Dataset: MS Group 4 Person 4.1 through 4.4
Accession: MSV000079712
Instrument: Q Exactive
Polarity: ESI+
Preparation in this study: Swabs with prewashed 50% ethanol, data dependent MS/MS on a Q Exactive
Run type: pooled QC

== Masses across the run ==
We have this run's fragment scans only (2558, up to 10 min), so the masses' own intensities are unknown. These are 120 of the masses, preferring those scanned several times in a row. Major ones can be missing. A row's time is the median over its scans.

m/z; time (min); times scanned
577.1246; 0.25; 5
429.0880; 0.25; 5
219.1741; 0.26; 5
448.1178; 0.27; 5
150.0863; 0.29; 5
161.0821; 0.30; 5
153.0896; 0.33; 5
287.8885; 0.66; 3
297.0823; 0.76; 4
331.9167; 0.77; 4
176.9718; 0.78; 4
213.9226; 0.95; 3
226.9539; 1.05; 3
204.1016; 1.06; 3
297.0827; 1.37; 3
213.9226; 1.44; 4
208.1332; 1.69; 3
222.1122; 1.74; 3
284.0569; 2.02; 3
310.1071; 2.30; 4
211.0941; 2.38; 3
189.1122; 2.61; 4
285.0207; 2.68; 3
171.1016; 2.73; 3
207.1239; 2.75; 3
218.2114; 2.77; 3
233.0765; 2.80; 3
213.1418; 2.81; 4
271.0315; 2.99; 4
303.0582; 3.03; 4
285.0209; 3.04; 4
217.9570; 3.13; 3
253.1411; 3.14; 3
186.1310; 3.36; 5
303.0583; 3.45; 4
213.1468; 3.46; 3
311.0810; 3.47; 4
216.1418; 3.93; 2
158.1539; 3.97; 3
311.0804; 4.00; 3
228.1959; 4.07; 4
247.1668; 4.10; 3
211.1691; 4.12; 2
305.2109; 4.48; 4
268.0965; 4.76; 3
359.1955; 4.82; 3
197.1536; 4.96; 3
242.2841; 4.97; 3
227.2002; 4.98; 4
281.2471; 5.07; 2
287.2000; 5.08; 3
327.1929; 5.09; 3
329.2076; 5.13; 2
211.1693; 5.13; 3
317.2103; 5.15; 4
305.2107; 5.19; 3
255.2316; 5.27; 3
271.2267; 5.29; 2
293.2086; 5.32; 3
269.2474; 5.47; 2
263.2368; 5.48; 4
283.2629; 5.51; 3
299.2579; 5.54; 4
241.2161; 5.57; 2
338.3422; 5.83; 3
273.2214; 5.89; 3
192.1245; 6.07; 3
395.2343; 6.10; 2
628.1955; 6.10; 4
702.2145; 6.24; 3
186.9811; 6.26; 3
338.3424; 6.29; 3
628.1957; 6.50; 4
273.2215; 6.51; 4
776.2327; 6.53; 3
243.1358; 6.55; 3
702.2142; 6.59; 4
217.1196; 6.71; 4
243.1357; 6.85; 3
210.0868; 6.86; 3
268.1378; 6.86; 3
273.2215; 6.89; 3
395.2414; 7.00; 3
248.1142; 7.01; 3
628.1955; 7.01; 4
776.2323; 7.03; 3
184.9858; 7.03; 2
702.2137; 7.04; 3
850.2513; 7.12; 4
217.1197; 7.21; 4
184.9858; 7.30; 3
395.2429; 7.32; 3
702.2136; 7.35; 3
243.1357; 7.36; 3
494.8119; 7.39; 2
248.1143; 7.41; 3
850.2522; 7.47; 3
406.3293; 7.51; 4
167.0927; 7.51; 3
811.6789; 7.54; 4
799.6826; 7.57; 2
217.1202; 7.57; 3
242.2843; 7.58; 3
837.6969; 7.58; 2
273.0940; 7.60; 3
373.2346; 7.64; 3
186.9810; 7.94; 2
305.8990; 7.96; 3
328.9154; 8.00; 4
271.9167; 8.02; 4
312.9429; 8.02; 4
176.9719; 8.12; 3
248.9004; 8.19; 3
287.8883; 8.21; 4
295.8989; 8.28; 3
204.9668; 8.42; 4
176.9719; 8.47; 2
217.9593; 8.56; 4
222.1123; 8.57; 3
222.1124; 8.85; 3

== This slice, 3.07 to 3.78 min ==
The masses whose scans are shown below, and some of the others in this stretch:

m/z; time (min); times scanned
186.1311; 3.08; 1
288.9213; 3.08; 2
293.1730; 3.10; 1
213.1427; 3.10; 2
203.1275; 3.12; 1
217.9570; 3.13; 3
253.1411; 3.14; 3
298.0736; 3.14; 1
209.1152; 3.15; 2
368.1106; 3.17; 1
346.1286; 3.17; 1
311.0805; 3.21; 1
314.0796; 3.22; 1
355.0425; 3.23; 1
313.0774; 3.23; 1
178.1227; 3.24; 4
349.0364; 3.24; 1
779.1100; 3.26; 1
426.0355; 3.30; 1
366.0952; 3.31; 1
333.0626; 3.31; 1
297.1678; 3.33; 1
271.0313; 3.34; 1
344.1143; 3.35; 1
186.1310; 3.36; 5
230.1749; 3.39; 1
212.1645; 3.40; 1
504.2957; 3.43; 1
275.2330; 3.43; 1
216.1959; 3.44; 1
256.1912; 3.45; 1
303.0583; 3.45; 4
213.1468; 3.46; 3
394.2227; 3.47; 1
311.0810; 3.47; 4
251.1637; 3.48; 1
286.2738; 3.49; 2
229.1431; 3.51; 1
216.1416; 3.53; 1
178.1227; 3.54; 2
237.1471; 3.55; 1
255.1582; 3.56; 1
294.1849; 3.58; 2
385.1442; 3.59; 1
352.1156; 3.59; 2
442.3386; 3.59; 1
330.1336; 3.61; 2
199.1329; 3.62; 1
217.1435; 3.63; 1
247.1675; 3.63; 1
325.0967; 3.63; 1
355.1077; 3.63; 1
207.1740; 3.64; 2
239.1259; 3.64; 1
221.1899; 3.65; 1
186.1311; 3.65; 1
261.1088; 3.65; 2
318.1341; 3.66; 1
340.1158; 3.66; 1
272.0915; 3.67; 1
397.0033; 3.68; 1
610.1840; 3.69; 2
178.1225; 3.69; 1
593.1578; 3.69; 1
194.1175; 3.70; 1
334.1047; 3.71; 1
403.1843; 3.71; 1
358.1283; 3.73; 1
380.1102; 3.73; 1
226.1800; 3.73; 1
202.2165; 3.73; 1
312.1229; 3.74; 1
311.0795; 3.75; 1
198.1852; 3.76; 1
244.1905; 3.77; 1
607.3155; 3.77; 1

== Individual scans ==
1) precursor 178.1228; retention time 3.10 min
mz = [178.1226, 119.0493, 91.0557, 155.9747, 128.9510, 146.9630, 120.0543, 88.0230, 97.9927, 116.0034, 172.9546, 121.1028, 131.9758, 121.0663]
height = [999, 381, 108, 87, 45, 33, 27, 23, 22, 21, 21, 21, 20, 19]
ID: Composition C11H16NO+; not identified further. (p = 0.99).
Peak assignments:
- 178.1226 C11H16NO+ precursor
- 119.0493 C8H7O+ (C3H9N lost)

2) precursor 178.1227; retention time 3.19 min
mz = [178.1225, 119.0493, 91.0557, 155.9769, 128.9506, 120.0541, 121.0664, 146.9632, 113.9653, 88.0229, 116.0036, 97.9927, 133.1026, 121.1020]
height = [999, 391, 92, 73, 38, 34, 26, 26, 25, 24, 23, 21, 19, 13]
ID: Composition C11H16NO+; not identified further. (p = 0.99).
Peak assignments:
- 178.1225 C11H16NO+ precursor
- 119.0493 C8H7O+ (C3H9N lost)

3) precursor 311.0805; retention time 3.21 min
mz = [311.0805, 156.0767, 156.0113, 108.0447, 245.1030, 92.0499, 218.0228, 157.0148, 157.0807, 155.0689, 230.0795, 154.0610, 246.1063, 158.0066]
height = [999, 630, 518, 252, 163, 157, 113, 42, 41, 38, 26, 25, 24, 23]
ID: Putatively Sulfadimethoxine (C12H14N4O4S, [M+H]+): COc1cc(NS(=O)(=O)c2ccc(N)cc2)nc(OC)n1 Alternative with the same formula: Sulfadoxine (COc1ncnc(NS(=O)(=O)c2ccc(N)cc2)c1OC). Class: Benzenoids / Benzene and substituted derivatives.
Peak assignments:
- 311.0805 C12H15N4O4S+ precursor
- 245.1030 C12H13N4O2+ (H2O2S lost)
- 218.0228 C6H8N3O4S+ (C6H7N lost)
- 156.0767 C6H10N3O2+
- 156.0113 C6H6NO2S+
- 154.0610 C6H8N3O2+
- 108.0447 C6H6NO+
- 92.0499 C6H6N+

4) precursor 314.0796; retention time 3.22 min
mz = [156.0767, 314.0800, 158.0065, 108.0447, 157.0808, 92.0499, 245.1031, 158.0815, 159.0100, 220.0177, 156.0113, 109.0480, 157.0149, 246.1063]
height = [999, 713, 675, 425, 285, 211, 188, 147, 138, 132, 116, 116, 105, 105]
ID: Low-mass fragments fit 158.0815 C7H12NO3+, 156.0767 C6H10N3O2+, 108.0447 C6H6NO+, 92.0499 C6H6N+.

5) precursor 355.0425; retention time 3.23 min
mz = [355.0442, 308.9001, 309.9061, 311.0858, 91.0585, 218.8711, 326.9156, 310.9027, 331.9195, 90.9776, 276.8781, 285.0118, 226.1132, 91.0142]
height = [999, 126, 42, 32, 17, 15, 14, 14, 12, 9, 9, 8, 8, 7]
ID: Likely inorganic or metal-containing ion. (p = 0.65)

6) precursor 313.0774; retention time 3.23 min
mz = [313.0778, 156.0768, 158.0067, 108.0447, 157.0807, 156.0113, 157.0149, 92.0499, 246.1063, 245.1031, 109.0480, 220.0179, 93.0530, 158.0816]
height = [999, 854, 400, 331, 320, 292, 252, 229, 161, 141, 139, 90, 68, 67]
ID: Tentatively Sulfadimethoxine, COc1cc(NS(=O)(=O)c2ccc(N)cc2)nc(OC)n1 (C12H14N4O4S, [M+H]+). The selected precursor is its M+2 isotope peak. (p = 0.61)

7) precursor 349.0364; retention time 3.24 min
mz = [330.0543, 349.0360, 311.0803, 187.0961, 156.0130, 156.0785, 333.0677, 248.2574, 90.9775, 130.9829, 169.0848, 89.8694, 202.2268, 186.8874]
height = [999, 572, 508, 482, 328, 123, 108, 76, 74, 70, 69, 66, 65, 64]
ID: Appears at about the same time as scan 3, and the two masses fit one molecule, C12H14N4O4S, as [M+H]+ there and [M+K]+ here. So this ion is probably C12H14KN4O4S+.

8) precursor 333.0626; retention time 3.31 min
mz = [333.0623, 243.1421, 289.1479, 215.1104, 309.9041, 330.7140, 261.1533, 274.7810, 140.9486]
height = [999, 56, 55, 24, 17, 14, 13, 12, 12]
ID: Composition C12H14N4NaO4S+; not identified further. Another ion of the same compound would help confirm this.

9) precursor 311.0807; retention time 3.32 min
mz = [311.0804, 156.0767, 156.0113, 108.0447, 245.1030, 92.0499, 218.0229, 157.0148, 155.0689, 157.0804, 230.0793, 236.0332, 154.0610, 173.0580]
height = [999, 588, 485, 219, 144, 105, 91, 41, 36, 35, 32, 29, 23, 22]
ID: Putatively Sulfadimethoxine (C12H14N4O4S, [M+H]+): COc1cc(NS(=O)(=O)c2ccc(N)cc2)nc(OC)n1 Could also be Sulfadoxine (COc1ncnc(NS(=O)(=O)c2ccc(N)cc2)c1OC). Belongs to Benzene and substituted derivatives.
Peak assignments:
- 311.0804 C12H15N4O4S+ precursor
- 245.1030 C12H13N4O2+ (H2O2S lost)
- 218.0229 C6H8N3O4S+ (C6H7N lost)
- 156.0767 C6H10N3O2+
- 156.0113 C6H6NO2S+
- 154.0610 C6H8N3O2+
- 108.0447 C6H6NO+
- 92.0499 C6H6N+

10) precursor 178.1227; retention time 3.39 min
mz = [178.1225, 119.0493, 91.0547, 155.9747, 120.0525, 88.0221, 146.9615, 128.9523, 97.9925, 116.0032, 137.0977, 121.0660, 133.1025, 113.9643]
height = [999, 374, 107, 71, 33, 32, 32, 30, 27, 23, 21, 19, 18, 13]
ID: Composition C11H16NO+; not identified further. (p = 0.99).
Peak assignments:
- 178.1225 C11H16NO+ precursor
- 121.0660 C8H9O+ (C3H7N lost)
- 119.0493 C8H7O+ (C3H9N lost)
- 91.0547 C7H7+ (C4H9NO lost)

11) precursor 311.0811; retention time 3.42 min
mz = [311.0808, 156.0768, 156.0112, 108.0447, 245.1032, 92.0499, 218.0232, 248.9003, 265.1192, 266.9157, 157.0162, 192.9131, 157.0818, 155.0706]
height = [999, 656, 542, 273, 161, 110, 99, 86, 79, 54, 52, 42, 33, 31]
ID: Level 2: Sulfadimethoxine | C12H14N4O4S | [M+H]+ | COc1cc(NS(=O)(=O)c2ccc(N)cc2)nc(OC)n1 Ambiguous: Sulfadoxine (COc1ncnc(NS(=O)(=O)c2ccc(N)cc2)c1OC) fits too. Compound class: Benzenoids > Benzene and substituted derivatives.
Peak assignments:
- 311.0808 C12H15N4O4S+ precursor
- 245.1032 C12H13N4O2+ (H2O2S lost)
- 218.0232 C6H8N3O4S+ (C6H7N lost)
- 156.0768 C6H10N3O2+
- 156.0112 C6H6NO2S+
- 155.0706 C8H11O3+
- 108.0447 C6H6NO+
- 92.0499 C6H6N+

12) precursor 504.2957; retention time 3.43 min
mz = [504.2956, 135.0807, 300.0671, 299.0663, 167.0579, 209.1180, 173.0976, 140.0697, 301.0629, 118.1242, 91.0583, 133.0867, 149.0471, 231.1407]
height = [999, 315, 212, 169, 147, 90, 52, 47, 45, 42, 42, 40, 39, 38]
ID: Low-mass fragments fit 135.0807 C9H11O+, 133.0867 C6H13O3+.

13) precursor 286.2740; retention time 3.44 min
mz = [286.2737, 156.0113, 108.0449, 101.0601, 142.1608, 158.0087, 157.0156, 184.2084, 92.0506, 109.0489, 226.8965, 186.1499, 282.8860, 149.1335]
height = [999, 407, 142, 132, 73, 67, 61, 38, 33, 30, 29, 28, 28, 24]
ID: Tentative composition C17H36NO2+.

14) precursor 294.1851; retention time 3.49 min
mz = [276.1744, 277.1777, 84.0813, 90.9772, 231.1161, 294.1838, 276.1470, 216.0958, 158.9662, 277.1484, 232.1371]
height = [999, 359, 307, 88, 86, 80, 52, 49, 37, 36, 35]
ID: Tentative composition C20H24NO+. This spectrum alone may not be enough to confirm it. (p = 0.81).
Peak assignments:
- 294.1838 C20H24NO+ precursor
- 276.1744 C20H22N+ (H2O lost)
- 84.0813 C5H10N+

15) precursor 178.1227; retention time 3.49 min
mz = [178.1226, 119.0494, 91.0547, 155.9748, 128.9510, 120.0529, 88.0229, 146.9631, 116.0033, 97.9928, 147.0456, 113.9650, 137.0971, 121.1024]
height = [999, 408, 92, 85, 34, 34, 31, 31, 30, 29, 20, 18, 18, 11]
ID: Composition C11H16NO+; not identified further. (p = 0.99).
Peak assignments:
- 178.1226 C11H16NO+ precursor
- 137.0971 C9H13O+ (C2H3N lost)
- 119.0494 C8H7O+ (C3H9N lost)
- 91.0547 C7H7+ (C4H9NO lost)

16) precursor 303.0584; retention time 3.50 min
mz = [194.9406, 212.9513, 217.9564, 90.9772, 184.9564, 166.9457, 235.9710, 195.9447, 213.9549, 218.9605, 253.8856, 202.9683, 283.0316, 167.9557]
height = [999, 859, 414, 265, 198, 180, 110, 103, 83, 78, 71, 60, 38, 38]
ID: Likely inorganic or metal-containing ion. (p = 0.80)

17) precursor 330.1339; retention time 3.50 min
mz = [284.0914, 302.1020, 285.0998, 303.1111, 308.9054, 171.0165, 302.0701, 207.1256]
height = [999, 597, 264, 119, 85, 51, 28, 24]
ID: Ion C18H20NO5+, likely [M+H]+ of C18H19NO5; structure open. (p = 0.98).
Peak assignments:
- 303.1111 C16H17NO5+•
- 302.1020 C16H16NO5+ (C2H4 lost)
- 285.0998 C16H15NO4+•
- 284.0914 C16H14NO4+ (C2H6O lost)

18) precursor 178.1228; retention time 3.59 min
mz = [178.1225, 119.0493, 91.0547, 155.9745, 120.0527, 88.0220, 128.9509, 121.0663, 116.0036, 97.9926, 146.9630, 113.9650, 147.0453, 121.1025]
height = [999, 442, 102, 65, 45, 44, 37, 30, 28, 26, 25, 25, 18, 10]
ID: Composition C11H16NO+; not identified further. (p = 0.99).
Peak assignments:
- 178.1225 C11H16NO+ precursor
- 119.0493 C8H7O+ (C3H9N lost)
- 91.0547 C7H7+ (C4H9NO lost)

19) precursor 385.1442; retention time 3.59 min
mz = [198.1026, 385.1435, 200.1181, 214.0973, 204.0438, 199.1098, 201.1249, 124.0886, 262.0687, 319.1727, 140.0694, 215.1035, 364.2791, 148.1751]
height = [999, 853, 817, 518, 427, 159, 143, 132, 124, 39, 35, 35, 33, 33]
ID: Ion C18H21N6O2S+, likely [M+H]+ of C18H20N6O2S; structure open. (p = 0.98). Class: Benzene and substituted derivatives.
Peak assignments:
- 385.1435 C18H21N6O2S+ precursor
- 214.0973 C12H12N3O+
- 200.1181 C12H14N3+
Structure candidates for C18H20N6O2S [M+H]+, most likely first:
- Cc1cc(C)nc(Nc2ccc(S(=O)(=O)Nc3nc(C)cc(C)n3)cc2)n1 (in silico) (23%)
- not listed (77%)

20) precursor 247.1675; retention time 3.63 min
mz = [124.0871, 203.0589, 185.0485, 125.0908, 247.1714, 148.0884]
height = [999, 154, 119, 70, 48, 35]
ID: Tentative composition C12H19N6+. This scan alone may not settle the call. (p = 0.83).
Peak assignments:
- 124.0871 C6H10N3+

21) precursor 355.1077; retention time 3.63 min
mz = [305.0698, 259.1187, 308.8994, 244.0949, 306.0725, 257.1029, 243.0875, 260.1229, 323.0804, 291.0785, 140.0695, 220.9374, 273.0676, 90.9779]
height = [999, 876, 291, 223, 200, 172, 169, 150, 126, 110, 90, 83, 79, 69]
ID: Ion C14H19N4O5S+, likely [M+H]+ of C14H18N4O5S; structure open.

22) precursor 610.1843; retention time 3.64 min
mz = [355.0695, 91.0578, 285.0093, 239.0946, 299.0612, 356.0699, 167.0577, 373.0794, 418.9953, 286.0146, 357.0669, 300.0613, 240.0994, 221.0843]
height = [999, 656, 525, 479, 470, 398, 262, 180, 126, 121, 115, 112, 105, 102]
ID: Likely siloxane background ion. (p = 0.95)

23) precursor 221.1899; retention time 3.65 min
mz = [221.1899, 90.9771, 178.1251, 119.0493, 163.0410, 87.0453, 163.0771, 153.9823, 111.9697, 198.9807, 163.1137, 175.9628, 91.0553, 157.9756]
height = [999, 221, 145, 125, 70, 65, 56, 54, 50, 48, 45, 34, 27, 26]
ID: Tentative composition C15H25O+.

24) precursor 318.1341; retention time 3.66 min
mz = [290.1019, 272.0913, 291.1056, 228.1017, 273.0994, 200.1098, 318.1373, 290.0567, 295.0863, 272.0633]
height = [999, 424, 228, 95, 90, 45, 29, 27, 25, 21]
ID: Ion C17H20NO5+, likely [M+H]+ of C17H19NO5; structure open. (p = 0.88).
Peak assignments:
- 318.1373 C17H20NO5+ precursor
- 290.1019 C15H16NO5+ (C2H4 lost)
- 228.1017 C14H14NO2+ (C3H6O3 lost)

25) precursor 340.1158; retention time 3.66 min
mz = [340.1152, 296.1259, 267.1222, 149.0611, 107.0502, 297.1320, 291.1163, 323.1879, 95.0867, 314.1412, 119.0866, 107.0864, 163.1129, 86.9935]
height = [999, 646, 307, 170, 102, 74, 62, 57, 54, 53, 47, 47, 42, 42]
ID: Appears at about the same time as scan 24, and the two masses fit one molecule, C17H19NO5, as [M+H]+ there and [M+Na]+ here. The ion is then C17H19NNaO5+.
Peak assignments:
- 340.1152 C17H19NNaO5+ precursor
- 296.1259 C16H19NNaO3+ (CO2 lost)
- 163.1129 C11H15O+
- 119.0866 C9H11+
- 107.0864 C8H11+
- 107.0502 C7H7O+
- 95.0867 C7H11+

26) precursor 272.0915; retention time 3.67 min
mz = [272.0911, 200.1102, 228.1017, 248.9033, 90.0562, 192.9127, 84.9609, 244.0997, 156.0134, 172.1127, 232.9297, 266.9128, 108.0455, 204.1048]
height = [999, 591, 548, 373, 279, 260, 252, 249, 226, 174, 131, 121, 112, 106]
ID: Tentative composition C15H14NO4+.

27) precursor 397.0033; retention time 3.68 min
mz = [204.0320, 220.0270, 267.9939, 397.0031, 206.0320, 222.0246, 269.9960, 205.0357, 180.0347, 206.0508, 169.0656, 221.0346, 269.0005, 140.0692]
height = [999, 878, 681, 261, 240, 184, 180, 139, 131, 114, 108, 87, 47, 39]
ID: Ion C14H11Cl2N6O2S+, likely [M+H]+ of C14H10Cl2N6O2S; structure open. (p = 0.76). Class: Benzene and substituted derivatives.
Peak assignments:
- 397.0031 C14H11Cl2N6O2S+ precursor
- 220.0270 C10H7ClN3O+
- 206.0508 C8H8N5S+
- 180.0347 C6H6N5S+

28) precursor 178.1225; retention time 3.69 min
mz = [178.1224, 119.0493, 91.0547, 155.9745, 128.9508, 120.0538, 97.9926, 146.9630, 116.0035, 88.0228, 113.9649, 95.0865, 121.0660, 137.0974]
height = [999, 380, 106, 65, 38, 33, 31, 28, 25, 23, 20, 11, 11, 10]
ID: Composition C11H16NO+; not identified further. (p = 0.99).
Peak assignments:
- 178.1224 C11H16NO+ precursor
- 119.0493 C8H7O+ (C3H9N lost)
- 91.0547 C7H7+ (C4H9NO lost)

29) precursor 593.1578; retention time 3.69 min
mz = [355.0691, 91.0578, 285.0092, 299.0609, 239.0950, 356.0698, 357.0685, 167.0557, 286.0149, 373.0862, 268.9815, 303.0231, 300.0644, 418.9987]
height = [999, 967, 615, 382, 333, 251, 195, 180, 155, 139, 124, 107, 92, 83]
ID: Likely siloxane background ion. (p = 0.95)

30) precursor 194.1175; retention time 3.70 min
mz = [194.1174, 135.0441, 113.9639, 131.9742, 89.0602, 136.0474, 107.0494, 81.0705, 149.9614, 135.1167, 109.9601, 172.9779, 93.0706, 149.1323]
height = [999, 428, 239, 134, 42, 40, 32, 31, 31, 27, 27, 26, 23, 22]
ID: Composition C11H16NO2+; not identified further. (p = 0.99).
Peak assignments:
- 194.1174 C11H16NO2+ precursor
- 135.1167 C10H15+ (CHNO2 lost)
- 135.0441 C8H7O2+ (C3H9N lost)
- 107.0494 C7H7O+ (C4H9NO lost)
- 93.0706 C7H9+
- 81.0705 C6H9+

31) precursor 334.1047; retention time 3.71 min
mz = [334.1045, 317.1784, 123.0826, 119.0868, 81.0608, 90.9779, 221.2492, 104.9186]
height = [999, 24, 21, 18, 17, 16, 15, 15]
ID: Tentative composition C18H17NNaO4+. Another ion of the same compound would help confirm this.

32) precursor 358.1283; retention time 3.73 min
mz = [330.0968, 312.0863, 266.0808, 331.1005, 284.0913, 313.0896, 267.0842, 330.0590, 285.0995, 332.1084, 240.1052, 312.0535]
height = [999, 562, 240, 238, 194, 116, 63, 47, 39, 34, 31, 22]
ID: Ion C19H20NO6+, likely [M+H]+ of C19H19NO6; structure open. (p = 0.88).
Peak assignments:
- 330.0968 C17H16NO6+ (C2H4 lost)
- 312.0863 C17H14NO5+ (C2H6O lost)
- 266.0808 C16H12NO3+ (C3H8O3 lost)
Structure candidates for C19H19NO6 [M+H]+, most likely first:
- CCOC(=O)c1cn2c(cc1=O)-c1cc3c(cc1CC2)OCC(O)CO3 (10%)
- not listed (90%)

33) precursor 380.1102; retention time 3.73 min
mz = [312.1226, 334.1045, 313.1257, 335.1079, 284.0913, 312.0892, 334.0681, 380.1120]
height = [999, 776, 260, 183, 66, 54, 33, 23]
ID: Elutes with scan 32, and together they fit one molecule, C19H19NO6, as [M+H]+ there and [M+Na]+ here. The ion is then C19H19NNaO6+.

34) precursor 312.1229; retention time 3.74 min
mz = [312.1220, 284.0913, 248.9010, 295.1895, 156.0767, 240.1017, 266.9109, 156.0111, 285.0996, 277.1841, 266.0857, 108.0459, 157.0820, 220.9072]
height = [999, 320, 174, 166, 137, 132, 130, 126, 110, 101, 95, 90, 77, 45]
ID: Ion C18H18NO4+, likely [M+H]+ of C18H17NO4; structure open.

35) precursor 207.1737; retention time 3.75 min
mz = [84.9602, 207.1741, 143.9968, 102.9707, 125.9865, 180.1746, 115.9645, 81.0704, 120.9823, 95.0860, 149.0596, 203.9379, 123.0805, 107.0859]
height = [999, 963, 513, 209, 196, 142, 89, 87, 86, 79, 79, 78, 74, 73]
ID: Tentative composition C14H23O+. This spectrum alone may not be enough to confirm it. Much of the strong signal is not assigned to this ion.

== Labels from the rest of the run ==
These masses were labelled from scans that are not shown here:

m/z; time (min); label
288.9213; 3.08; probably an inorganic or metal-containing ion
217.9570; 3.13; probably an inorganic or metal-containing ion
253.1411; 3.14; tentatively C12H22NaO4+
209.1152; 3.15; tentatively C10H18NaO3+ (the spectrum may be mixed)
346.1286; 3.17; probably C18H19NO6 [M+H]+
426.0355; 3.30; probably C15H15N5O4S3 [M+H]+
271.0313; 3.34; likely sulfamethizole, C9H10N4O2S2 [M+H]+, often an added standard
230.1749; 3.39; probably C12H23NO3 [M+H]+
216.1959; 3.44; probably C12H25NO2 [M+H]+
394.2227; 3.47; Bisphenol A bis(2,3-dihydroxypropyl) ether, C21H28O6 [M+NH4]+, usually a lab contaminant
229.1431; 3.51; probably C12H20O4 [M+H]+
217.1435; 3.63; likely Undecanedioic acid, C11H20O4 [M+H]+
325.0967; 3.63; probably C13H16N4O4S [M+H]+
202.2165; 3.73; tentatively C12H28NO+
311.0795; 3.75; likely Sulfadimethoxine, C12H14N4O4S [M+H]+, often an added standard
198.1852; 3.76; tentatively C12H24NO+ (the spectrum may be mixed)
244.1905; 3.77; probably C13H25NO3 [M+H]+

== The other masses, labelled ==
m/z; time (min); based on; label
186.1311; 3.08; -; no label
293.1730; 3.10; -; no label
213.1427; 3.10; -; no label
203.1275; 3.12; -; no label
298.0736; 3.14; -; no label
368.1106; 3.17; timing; probably [M+Na]+ of the molecule that gives 346.1286 (C18H19NO6)
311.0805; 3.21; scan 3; putatively Sulfadimethoxine or an isomer, C12H14N4O4S [M+H]+, often an added standard
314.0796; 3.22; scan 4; no label
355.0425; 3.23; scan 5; probably an inorganic or metal-containing ion
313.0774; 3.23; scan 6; perhaps an isotope peak of C12H15N4O4S+
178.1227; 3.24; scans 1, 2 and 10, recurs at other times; C11H16NO+ (perhaps background, or a peak's tail)
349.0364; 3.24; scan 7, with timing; probably [M+K]+ of the molecule that gives 311.0805 (putatively Sulfadimethoxine or an isomer), often an added standard
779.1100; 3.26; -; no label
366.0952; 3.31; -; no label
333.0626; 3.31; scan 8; probably C12H14N4NaO4S+
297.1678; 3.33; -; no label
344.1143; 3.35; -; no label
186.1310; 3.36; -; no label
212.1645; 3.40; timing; probably [M+H-H2O]+ of the molecule that gives 230.1749 (C12H23NO3)
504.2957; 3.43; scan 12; no label
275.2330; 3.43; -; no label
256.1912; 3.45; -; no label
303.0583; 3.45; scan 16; probably an inorganic or metal-containing ion
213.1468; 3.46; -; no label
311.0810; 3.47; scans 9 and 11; putatively Sulfadimethoxine or an isomer, C12H14N4O4S [M+H]+, often an added standard
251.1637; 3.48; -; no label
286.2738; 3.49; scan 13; tentatively C17H36NO2+
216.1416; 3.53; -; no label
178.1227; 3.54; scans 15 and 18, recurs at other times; C11H16NO+ (perhaps background, or a peak's tail)
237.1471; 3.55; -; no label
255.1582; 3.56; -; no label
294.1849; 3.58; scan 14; tentatively C20H24NO+
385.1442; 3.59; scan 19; probably C18H20N6O2S [M+H]+
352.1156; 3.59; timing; probably [M+Na]+ of the molecule that gives 330.1336 (C18H19NO5)
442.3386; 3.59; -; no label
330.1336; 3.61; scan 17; probably C18H19NO5 [M+H]+
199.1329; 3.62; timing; probably [M+H-H2O]+ of the molecule that gives 217.1435 (likely Undecanedioic acid)
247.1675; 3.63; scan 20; tentatively C12H19N6+
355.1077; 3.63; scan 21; probably C14H18N4O5S [M+H]+
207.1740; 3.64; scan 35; tentatively C14H23O+ (the spectrum may be mixed)
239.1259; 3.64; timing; probably [M+Na]+ of the molecule that gives 217.1435 (likely Undecanedioic acid)
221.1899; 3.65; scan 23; tentatively C15H25O+
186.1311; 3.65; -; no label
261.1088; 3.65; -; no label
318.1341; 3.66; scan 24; probably C17H19NO5 [M+H]+
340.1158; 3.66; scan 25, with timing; probably [M+Na]+ of the molecule that gives 318.1341 (C17H19NO5)
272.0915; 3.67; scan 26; tentatively C15H14NO4+
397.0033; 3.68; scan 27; probably C14H10Cl2N6O2S [M+H]+
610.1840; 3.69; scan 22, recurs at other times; probably a siloxane background ion (perhaps background, or a peak's tail)
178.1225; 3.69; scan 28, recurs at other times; C11H16NO+ (perhaps background, or a peak's tail)
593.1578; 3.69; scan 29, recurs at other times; probably a siloxane background ion (perhaps background, or a peak's tail)
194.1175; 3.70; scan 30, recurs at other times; C11H16NO2+ (perhaps background, or a peak's tail)
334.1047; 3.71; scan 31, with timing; probably [M+Na]+ of the molecule that gives 312.1229 (C18H17NO4)
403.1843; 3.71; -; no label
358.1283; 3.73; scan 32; probably C19H19NO6 [M+H]+
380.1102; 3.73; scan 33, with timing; probably [M+Na]+ of the molecule that gives 358.1283 (C19H19NO6)
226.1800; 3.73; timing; probably [M+H-H2O]+ of the molecule that gives 244.1905 (C13H25NO3)
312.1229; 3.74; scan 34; probably C18H17NO4 [M+H]+
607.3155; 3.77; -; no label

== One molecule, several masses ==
- At 3.17 min, 2 masses probably come from one molecule, C18H19NO6: 346.1286 [M+H]+ and 368.1106 [M+Na]+.
- At 3.21 min, 2 masses probably come from one molecule, putatively Sulfadimethoxine or an isomer (C12H14N4O4S), often an added standard: 311.0805 [M+H]+ and 349.0364 [M+K]+.
- At 3.39 min, 2 masses probably come from one molecule, C12H23NO3: 230.1749 [M+H]+ and 212.1645 [M+H-H2O]+.
- At 3.61 min, 2 masses probably come from one molecule, C18H19NO5: 330.1336 [M+H]+ and 352.1156 [M+Na]+.
- At 3.63 min, 3 masses probably come from one molecule, likely Undecanedioic acid (C11H20O4): 217.1435 [M+H]+, 239.1259 [M+Na]+ and 199.1329 [M+H-H2O]+.
- At 3.66 min, 2 masses probably come from one molecule, C17H19NO5: 318.1341 [M+H]+ and 340.1158 [M+Na]+.
- At 3.73 min, 2 masses probably come from one molecule, C19H19NO6: 358.1283 [M+H]+ and 380.1102 [M+Na]+.
- At 3.74 min, 2 masses probably come from one molecule, C18H17NO4: 312.1229 [M+H]+ and 334.1047 [M+Na]+.
- At 3.77 min, 2 masses probably come from one molecule, C13H25NO3: 244.1905 [M+H]+ and 226.1800 [M+H-H2O]+.